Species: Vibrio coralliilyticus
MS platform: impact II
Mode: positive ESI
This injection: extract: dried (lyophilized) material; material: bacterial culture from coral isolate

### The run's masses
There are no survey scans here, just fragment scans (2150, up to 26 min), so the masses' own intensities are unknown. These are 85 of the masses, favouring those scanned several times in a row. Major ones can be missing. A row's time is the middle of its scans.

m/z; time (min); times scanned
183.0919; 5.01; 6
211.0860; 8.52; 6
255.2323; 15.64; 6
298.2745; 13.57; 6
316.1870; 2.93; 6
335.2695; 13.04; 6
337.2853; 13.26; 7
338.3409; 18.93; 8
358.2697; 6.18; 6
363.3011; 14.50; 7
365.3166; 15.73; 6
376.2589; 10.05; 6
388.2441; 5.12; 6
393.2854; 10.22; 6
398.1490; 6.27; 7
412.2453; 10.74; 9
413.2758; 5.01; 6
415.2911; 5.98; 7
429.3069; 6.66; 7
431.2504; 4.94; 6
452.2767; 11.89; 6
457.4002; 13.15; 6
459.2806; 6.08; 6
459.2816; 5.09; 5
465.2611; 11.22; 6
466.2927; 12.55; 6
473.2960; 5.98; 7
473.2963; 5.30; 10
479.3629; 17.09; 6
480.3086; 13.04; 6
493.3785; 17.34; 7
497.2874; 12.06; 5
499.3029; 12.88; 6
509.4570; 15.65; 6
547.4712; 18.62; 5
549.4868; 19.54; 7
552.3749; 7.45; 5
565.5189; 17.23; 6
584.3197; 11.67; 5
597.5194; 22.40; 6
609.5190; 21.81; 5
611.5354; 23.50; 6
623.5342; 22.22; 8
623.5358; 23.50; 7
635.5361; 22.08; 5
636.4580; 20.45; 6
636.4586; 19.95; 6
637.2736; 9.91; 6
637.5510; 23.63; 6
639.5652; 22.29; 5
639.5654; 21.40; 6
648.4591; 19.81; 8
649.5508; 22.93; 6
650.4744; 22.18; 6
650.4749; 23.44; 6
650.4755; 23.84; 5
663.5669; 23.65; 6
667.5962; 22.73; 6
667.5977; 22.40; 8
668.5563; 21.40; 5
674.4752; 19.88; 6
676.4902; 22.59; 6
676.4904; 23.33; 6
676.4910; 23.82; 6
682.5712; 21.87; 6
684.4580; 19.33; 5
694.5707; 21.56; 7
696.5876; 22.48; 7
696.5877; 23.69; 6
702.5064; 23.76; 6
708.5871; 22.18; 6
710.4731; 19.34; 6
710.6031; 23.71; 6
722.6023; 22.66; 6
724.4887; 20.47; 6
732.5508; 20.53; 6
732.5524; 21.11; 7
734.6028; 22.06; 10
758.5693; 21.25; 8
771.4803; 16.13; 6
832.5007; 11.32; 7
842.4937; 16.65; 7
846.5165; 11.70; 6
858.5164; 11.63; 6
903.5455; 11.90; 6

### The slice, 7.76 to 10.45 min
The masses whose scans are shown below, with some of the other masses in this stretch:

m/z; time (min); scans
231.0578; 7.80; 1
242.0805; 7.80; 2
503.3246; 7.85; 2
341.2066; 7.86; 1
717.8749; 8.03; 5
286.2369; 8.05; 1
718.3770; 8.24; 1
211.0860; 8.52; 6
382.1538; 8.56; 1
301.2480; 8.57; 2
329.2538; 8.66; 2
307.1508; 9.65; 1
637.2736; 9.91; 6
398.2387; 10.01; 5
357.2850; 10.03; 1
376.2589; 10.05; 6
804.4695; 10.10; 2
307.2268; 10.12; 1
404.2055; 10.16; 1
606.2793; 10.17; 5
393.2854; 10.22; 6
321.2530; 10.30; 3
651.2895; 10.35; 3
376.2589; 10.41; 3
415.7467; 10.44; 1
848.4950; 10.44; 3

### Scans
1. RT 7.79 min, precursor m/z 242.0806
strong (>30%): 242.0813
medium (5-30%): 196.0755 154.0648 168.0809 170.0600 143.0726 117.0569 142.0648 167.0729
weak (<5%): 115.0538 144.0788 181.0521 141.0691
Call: Ion C14H12NO3+, likely [M+H]+ of C14H11NO3; structure open. Confidence 0.86.
Assigned peaks: 115.0538 C9H7+; 141.0691 C11H9+; 142.0648 C10H8N+; 154.0648 C11H8N+; 168.0809 C12H10N+; 170.0600 C11H8NO+; 196.0755 C13H10NO+; 242.0813 precursor

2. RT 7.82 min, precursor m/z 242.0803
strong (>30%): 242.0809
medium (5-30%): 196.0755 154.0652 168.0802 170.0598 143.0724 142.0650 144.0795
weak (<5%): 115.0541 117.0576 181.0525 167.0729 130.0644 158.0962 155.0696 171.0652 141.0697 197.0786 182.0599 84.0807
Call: Ion C14H12NO3+, likely [M+H]+ of C14H11NO3; structure open. Confidence 0.87.
Assigned peaks: 115.0541 C9H7+; 130.0644 C9H8N+; 141.0697 C11H9+; 142.0650 C10H8N+; 144.0795 C10H10N+; 154.0652 C11H8N+; 158.0962 C11H12N+; 168.0802 C12H10N+; 170.0598 C11H8NO+; 182.0599 C12H8NO+; 196.0755 C13H10NO+; 242.0809 precursor

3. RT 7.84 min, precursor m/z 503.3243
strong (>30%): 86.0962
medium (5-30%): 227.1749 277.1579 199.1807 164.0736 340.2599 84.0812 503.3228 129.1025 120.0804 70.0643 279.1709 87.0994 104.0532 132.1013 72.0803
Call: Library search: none. No formula scored well. By mass alone: 120.0804 C8H10N+, 86.0962 C5H12N+, 84.0812 C5H10N+, 72.0803 C4H10N+, 70.0643 C4H8N+. Commonly read as 86.0962 (leucine or isoleucine immonium), though other structures fit.

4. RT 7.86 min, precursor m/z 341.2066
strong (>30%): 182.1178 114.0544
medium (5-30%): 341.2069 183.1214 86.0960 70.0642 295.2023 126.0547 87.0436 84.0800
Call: Ion C17H29N2O5+, likely [M+H]+ of C17H28N2O5; structure open. Confidence 0.88. Likely class: Carboxylic acids and derivatives.
Assigned peaks: 70.0642 C4H8N+; 84.0800 C5H10N+; 86.0960 C5H12N+; 87.0436 C4H7O2+; 114.0544 C5H8NO2+; 126.0547 C6H8NO2+; 182.1178 C10H16NO2+; 295.2023 C16H27N2O3+; 341.2069 precursor

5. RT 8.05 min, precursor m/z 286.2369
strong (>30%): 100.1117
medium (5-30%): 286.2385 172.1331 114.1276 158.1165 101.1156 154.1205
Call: Ion formula C16H32NO3+; adduct and structure open. Confidence 0.98.
Assigned peaks: 100.1117 C6H14N+; 114.1276 C7H16N+; 158.1165 C8H16NO2+; 172.1331 C9H18NO2+; 286.2385 precursor

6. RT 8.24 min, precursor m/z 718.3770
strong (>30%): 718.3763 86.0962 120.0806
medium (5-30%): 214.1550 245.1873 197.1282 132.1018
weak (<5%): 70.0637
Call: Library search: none. No formula scored well. By mass alone: 120.0806 C8H10N+, 86.0962 C5H12N+, 70.0637 C4H8N+. Commonly read as 120.0806 (phenylalanine immonium), 86.0962 (leucine or isoleucine immonium), though other structures fit.

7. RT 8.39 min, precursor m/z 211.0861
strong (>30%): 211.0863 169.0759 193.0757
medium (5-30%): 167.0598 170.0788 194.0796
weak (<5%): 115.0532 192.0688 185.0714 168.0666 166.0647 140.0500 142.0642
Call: [M+H]+ of 1-acetyl beta carboline (C13H10N2O); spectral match. CC(=O)c1nccc2c1[nH]c1ccccc12. (Alkaloids and derivatives > Harmala alkaloids).
Assigned peaks: 166.0647 C12H8N+; 167.0598 C11H7N2+; 169.0759 C11H9N2+; 185.0714 C11H9N2O+; 193.0757 C13H9N2+; 211.0863 precursor

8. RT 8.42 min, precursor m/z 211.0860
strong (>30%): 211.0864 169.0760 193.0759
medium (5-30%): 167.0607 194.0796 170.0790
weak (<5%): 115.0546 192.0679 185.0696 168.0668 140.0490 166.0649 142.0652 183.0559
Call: C13H10N2O, seen as [M+H]+. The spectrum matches 1-acetyl beta carboline, CC(=O)c1nccc2c1[nH]c1ccccc12 (MSI level 2). Compound class: Harmala alkaloids.
Assigned peaks: 166.0649 C12H8N+; 167.0607 C11H7N2+; 169.0760 C11H9N2+; 185.0696 C11H9N2O+; 193.0759 C13H9N2+; 211.0864 precursor

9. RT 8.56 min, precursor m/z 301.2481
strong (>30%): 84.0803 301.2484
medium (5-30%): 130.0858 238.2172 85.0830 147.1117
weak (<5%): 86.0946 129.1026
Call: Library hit: Lys-C10:0; C16H32N2O3; [M+H]+; CCCCCCCCCC(=O)NC(CCCCN)C(=O)O. Could also be C10:0 N-Acyl Lysine (CCCCCCCCCC(=O)NCCCCC(N)C(=O)O).
Assigned peaks: 84.0803 C5H10N+; 129.1026 C6H13N2O+; 130.0858 C6H12NO2+; 147.1117 C6H15N2O2+; 238.2172 C15H28NO+; 301.2484 precursor

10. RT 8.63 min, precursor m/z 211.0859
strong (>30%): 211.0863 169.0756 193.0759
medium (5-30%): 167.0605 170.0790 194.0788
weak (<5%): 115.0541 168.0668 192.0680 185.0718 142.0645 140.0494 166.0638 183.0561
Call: C13H10N2O, seen as [M+H]+. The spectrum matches 1-acetyl beta carboline, c12[nH]c3ccccc3c1ccnc2C(C)=O (MSI level 2). Regioisomers cannot be ruled out by MS2. Compound class: Alkaloids and derivatives / Harmala alkaloids.
Assigned peaks: 166.0638 C12H8N+; 167.0605 C11H7N2+; 169.0756 C11H9N2+; 185.0718 C11H9N2O+; 193.0759 C13H9N2+; 211.0863 precursor

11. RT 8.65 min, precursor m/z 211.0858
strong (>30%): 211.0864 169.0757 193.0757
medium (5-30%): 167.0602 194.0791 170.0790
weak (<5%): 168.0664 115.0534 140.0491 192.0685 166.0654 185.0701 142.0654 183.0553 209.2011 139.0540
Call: Level 2: 1-acetyl beta carboline | C13H10N2O | [M+H]+ | CC(=O)c1nccc2c1[nH]c1ccccc12.
Assigned peaks: 166.0654 C12H8N+; 167.0602 C11H7N2+; 169.0757 C11H9N2+; 185.0701 C11H9N2O+; 193.0757 C13H9N2+; 211.0864 precursor

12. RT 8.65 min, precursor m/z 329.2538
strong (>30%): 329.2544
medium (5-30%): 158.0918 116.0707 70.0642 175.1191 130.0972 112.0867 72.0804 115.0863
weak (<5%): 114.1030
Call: Ion C16H33N4O3+, likely [M+H]+ of C16H32N4O3; structure open. Confidence 0.97. Likely class: Carboxylic acids and derivatives.
Assigned peaks: 70.0642 C4H8N+; 72.0804 C4H10N+; 112.0867 C5H10N3+; 114.1030 C5H12N3+; 115.0863 C5H11N2O+; 116.0707 C5H10NO2+; 130.0972 C5H12N3O+; 158.0918 C6H12N3O2+; 175.1191 C6H15N4O2+; 329.2544 precursor

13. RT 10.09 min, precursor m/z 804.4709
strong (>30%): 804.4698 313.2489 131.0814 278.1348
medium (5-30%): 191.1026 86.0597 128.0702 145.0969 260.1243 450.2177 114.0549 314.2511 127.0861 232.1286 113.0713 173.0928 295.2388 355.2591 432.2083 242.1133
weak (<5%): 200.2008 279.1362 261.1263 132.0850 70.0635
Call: Likely Amphibactin T, CCCCCCCCCCCC(=O)NC(CCCN(O)C(C)=O)C(=O)NC(CCCN(O)C(C)=O)C(=O)NC(CO)C(=O)NC(CCCN(O)C(C)=O)C(=O)O or a close isomer (C36H65N7O13, [M+H]+). Confidence 0.70. Likely class: Carboxylic acids and derivatives.
Assigned peaks: 86.0597 C4H8NO+; 113.0713 C5H9N2O+; 114.0549 C5H8NO2+; 127.0861 C6H11N2O+; 128.0702 C6H10NO2+; 131.0814 C5H11N2O2+; 145.0969 C6H13N2O2+; 173.0928 C7H13N2O3+; 200.2008 C12H26NO+; 295.2388 C17H31N2O2+; 313.2489 C17H33N2O3+; 804.4698 precursor

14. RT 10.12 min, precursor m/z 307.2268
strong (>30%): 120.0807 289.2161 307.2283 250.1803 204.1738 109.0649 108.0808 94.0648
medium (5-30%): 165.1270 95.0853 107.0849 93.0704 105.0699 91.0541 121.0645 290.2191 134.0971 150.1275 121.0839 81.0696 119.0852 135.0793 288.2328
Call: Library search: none. No formula scored well. Mass differences fit H2O to 289.2161. By mass alone: 119.0852 C9H11+, 105.0699 C8H9+, 95.0853 C7H11+, 94.0648 C6H8N+, 93.0704 C7H9+, 91.0541 C7H7+, 81.0696 C6H9+. Commonly read as 91.0541 (benzyl or tropylium), though other structures fit.

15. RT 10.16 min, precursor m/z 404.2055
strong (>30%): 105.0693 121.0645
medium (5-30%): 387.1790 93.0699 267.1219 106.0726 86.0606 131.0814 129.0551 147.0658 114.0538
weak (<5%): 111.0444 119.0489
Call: Ion C22H30NO6+, likely [M+NH4]+ of C22H26O6; structure open. Confidence 0.95.
Ranked candidates for C22H26O6 [M+NH4]+: Cc1ccc(C2OC3COC(c4ccc(C)cc4)OC3C(C(O)CO)O2)cc1 (47%); Cc1cccc(C2OC3COC(c4cccc(C)c4)OC3C(C(O)CO)O2)c1 (6%); Cc1ccccc1C1OC2COC(c3ccccc3C)OC2C(C(O)CO)O1 (5%); Cc1ccc(C2OCC(C3OC(c4ccc(C)cc4)OC3C(O)CO)O2)cc1 (4%); not listed (38%)
Assigned peaks: 93.0699 C7H9+; 105.0693 C8H9+; 111.0444 C6H7O2+; 119.0489 C8H7O+; 121.0645 C8H9O+; 129.0551 C6H9O3+; 147.0658 C6H11O4+; 267.1219 C14H19O5+; 387.1790 C22H27O6+

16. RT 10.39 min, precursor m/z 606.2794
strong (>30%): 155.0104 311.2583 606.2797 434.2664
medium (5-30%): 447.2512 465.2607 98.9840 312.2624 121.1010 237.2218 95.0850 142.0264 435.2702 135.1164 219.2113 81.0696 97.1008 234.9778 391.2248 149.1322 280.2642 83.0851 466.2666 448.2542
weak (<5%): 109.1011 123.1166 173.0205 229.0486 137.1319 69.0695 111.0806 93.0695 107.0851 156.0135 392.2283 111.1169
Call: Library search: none. No formula scored well. Mass differences fit C2H8NO4P to 465.2607. By mass alone: 149.1322 C11H17+, 135.1164 C10H15+, 121.1010 C9H13+, 97.1008 C7H13+, 83.0851 C6H11+, 81.0696 C6H9+.

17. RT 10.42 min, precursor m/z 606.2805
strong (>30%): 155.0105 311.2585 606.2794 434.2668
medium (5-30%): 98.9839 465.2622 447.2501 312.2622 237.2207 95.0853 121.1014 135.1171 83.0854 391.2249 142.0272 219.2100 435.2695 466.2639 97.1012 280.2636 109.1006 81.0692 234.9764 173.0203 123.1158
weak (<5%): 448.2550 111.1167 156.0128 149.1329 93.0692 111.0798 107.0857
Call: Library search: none. No formula scored well. Mass differences fit C2H8NO4P to 465.2622. By mass alone: 135.1171 C10H15+, 121.1014 C9H13+, 97.1012 C7H13+, 95.0853 C7H11+, 83.0854 C6H11+.

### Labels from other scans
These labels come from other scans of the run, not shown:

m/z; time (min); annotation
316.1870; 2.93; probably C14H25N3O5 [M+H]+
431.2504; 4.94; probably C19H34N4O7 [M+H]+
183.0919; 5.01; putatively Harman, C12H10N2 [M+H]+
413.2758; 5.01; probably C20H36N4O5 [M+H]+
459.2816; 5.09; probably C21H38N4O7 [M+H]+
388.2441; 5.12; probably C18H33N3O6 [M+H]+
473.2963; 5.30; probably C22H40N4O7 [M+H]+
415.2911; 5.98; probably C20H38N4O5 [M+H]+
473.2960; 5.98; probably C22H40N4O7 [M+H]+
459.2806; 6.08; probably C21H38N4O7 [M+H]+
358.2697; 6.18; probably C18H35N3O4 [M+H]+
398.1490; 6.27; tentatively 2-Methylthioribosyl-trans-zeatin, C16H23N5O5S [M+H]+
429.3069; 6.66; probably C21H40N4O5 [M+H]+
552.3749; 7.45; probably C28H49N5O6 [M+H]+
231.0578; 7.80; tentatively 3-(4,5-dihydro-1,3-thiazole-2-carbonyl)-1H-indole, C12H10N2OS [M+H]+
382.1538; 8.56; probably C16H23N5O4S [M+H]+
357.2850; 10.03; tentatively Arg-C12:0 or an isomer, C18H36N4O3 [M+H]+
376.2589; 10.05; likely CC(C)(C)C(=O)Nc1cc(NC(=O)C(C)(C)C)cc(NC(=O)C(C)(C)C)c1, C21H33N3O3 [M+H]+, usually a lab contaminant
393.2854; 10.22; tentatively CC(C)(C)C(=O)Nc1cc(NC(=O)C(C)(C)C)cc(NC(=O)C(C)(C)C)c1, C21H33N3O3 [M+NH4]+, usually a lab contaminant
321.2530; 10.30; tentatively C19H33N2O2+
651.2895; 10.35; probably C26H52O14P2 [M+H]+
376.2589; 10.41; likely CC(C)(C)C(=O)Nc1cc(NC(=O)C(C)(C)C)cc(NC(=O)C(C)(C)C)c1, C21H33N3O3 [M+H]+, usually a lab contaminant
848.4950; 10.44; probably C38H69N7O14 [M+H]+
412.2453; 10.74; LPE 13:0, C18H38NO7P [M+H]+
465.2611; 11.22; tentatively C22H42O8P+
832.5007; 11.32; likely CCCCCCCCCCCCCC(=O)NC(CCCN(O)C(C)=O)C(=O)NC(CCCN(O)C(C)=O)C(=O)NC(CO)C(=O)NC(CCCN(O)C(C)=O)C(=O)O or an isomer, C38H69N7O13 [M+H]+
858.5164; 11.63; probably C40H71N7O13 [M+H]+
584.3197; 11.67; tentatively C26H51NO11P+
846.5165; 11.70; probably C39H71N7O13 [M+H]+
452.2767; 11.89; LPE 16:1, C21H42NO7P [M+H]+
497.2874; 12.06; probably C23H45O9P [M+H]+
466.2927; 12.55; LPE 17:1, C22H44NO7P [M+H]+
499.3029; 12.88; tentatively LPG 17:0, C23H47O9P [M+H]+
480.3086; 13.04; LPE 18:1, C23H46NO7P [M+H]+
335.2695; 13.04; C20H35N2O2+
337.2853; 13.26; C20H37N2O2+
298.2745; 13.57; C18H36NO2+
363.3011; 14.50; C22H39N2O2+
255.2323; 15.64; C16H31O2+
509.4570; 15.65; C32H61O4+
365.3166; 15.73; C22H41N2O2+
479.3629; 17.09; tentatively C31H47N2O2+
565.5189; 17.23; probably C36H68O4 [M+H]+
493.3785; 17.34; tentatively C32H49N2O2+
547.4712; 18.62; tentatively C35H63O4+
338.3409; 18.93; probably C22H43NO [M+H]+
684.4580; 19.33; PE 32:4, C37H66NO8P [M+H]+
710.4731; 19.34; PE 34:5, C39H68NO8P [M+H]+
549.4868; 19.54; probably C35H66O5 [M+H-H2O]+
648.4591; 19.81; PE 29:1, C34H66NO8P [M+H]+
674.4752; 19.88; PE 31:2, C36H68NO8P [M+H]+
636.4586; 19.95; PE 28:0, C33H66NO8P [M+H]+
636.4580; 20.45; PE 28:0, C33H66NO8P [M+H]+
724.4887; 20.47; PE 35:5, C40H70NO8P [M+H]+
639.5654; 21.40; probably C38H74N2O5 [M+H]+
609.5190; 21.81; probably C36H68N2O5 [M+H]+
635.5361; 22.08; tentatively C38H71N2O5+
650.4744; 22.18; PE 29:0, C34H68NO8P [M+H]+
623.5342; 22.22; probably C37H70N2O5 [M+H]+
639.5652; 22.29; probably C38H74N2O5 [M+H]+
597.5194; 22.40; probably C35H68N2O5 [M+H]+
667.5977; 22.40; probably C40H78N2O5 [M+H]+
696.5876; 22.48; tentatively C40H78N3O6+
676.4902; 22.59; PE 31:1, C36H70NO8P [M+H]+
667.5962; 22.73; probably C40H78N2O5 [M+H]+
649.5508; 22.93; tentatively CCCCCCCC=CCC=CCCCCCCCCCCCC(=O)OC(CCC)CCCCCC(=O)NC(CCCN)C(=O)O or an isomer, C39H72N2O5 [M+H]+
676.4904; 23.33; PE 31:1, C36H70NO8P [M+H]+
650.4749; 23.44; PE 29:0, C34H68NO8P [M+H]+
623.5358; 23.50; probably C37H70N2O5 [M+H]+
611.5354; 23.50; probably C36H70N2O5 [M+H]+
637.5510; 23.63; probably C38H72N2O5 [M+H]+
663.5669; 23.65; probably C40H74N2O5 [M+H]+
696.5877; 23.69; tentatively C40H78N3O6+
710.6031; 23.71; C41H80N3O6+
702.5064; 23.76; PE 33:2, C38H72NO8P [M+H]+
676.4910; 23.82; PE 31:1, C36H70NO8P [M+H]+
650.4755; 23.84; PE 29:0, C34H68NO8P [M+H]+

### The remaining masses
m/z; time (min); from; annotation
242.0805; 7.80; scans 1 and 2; probably C14H11NO3 [M+H]+
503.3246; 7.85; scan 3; no label
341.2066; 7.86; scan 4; probably C17H28N2O5 [M+H]+
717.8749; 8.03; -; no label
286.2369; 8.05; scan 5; C16H32NO3+
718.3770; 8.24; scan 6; no label
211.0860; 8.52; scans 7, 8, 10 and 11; putatively 1-acetyl beta carboline, C13H10N2O [M+H]+
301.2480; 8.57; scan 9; putatively Lys-C10:0 or an isomer, C16H32N2O3 [M+H]+
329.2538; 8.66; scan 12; probably C16H32N4O3 [M+H]+
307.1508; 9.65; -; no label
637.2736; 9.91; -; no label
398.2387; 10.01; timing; probably [M+Na]+ of the molecule that gives 376.2589 (C21H33N3O3), usually a lab contaminant
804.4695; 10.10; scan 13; likely Amphibactin T or an isomer, C36H65N7O13 [M+H]+
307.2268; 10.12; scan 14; no label
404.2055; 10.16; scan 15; probably C22H26O6 [M+NH4]+
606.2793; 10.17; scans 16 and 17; no label
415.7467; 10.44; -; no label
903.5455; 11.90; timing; probably [2M+H]+ of the molecule that gives 452.2767 (LPE 16:1)
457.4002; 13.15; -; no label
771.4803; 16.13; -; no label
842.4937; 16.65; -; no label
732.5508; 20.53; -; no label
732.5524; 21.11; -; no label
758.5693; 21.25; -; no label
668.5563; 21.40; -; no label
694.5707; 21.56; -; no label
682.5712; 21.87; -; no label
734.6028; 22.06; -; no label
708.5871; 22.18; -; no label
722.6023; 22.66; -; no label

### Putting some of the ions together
- At 10.05 min, 2 masses probably come from one molecule, likely CC(C)(C)C(=O)Nc1cc(NC(=O)C(C)(C)C)cc(NC(=O)C(C)(C)C)c1 (C21H33N3O3), usually a lab contaminant: 376.2589 [M+H]+ and 398.2387 [M+Na]+.
- At 11.89 min, 2 masses probably come from one molecule, LPE 16:1 (C21H42NO7P): 452.2767 [M+H]+ and 903.5455 [2M+H]+.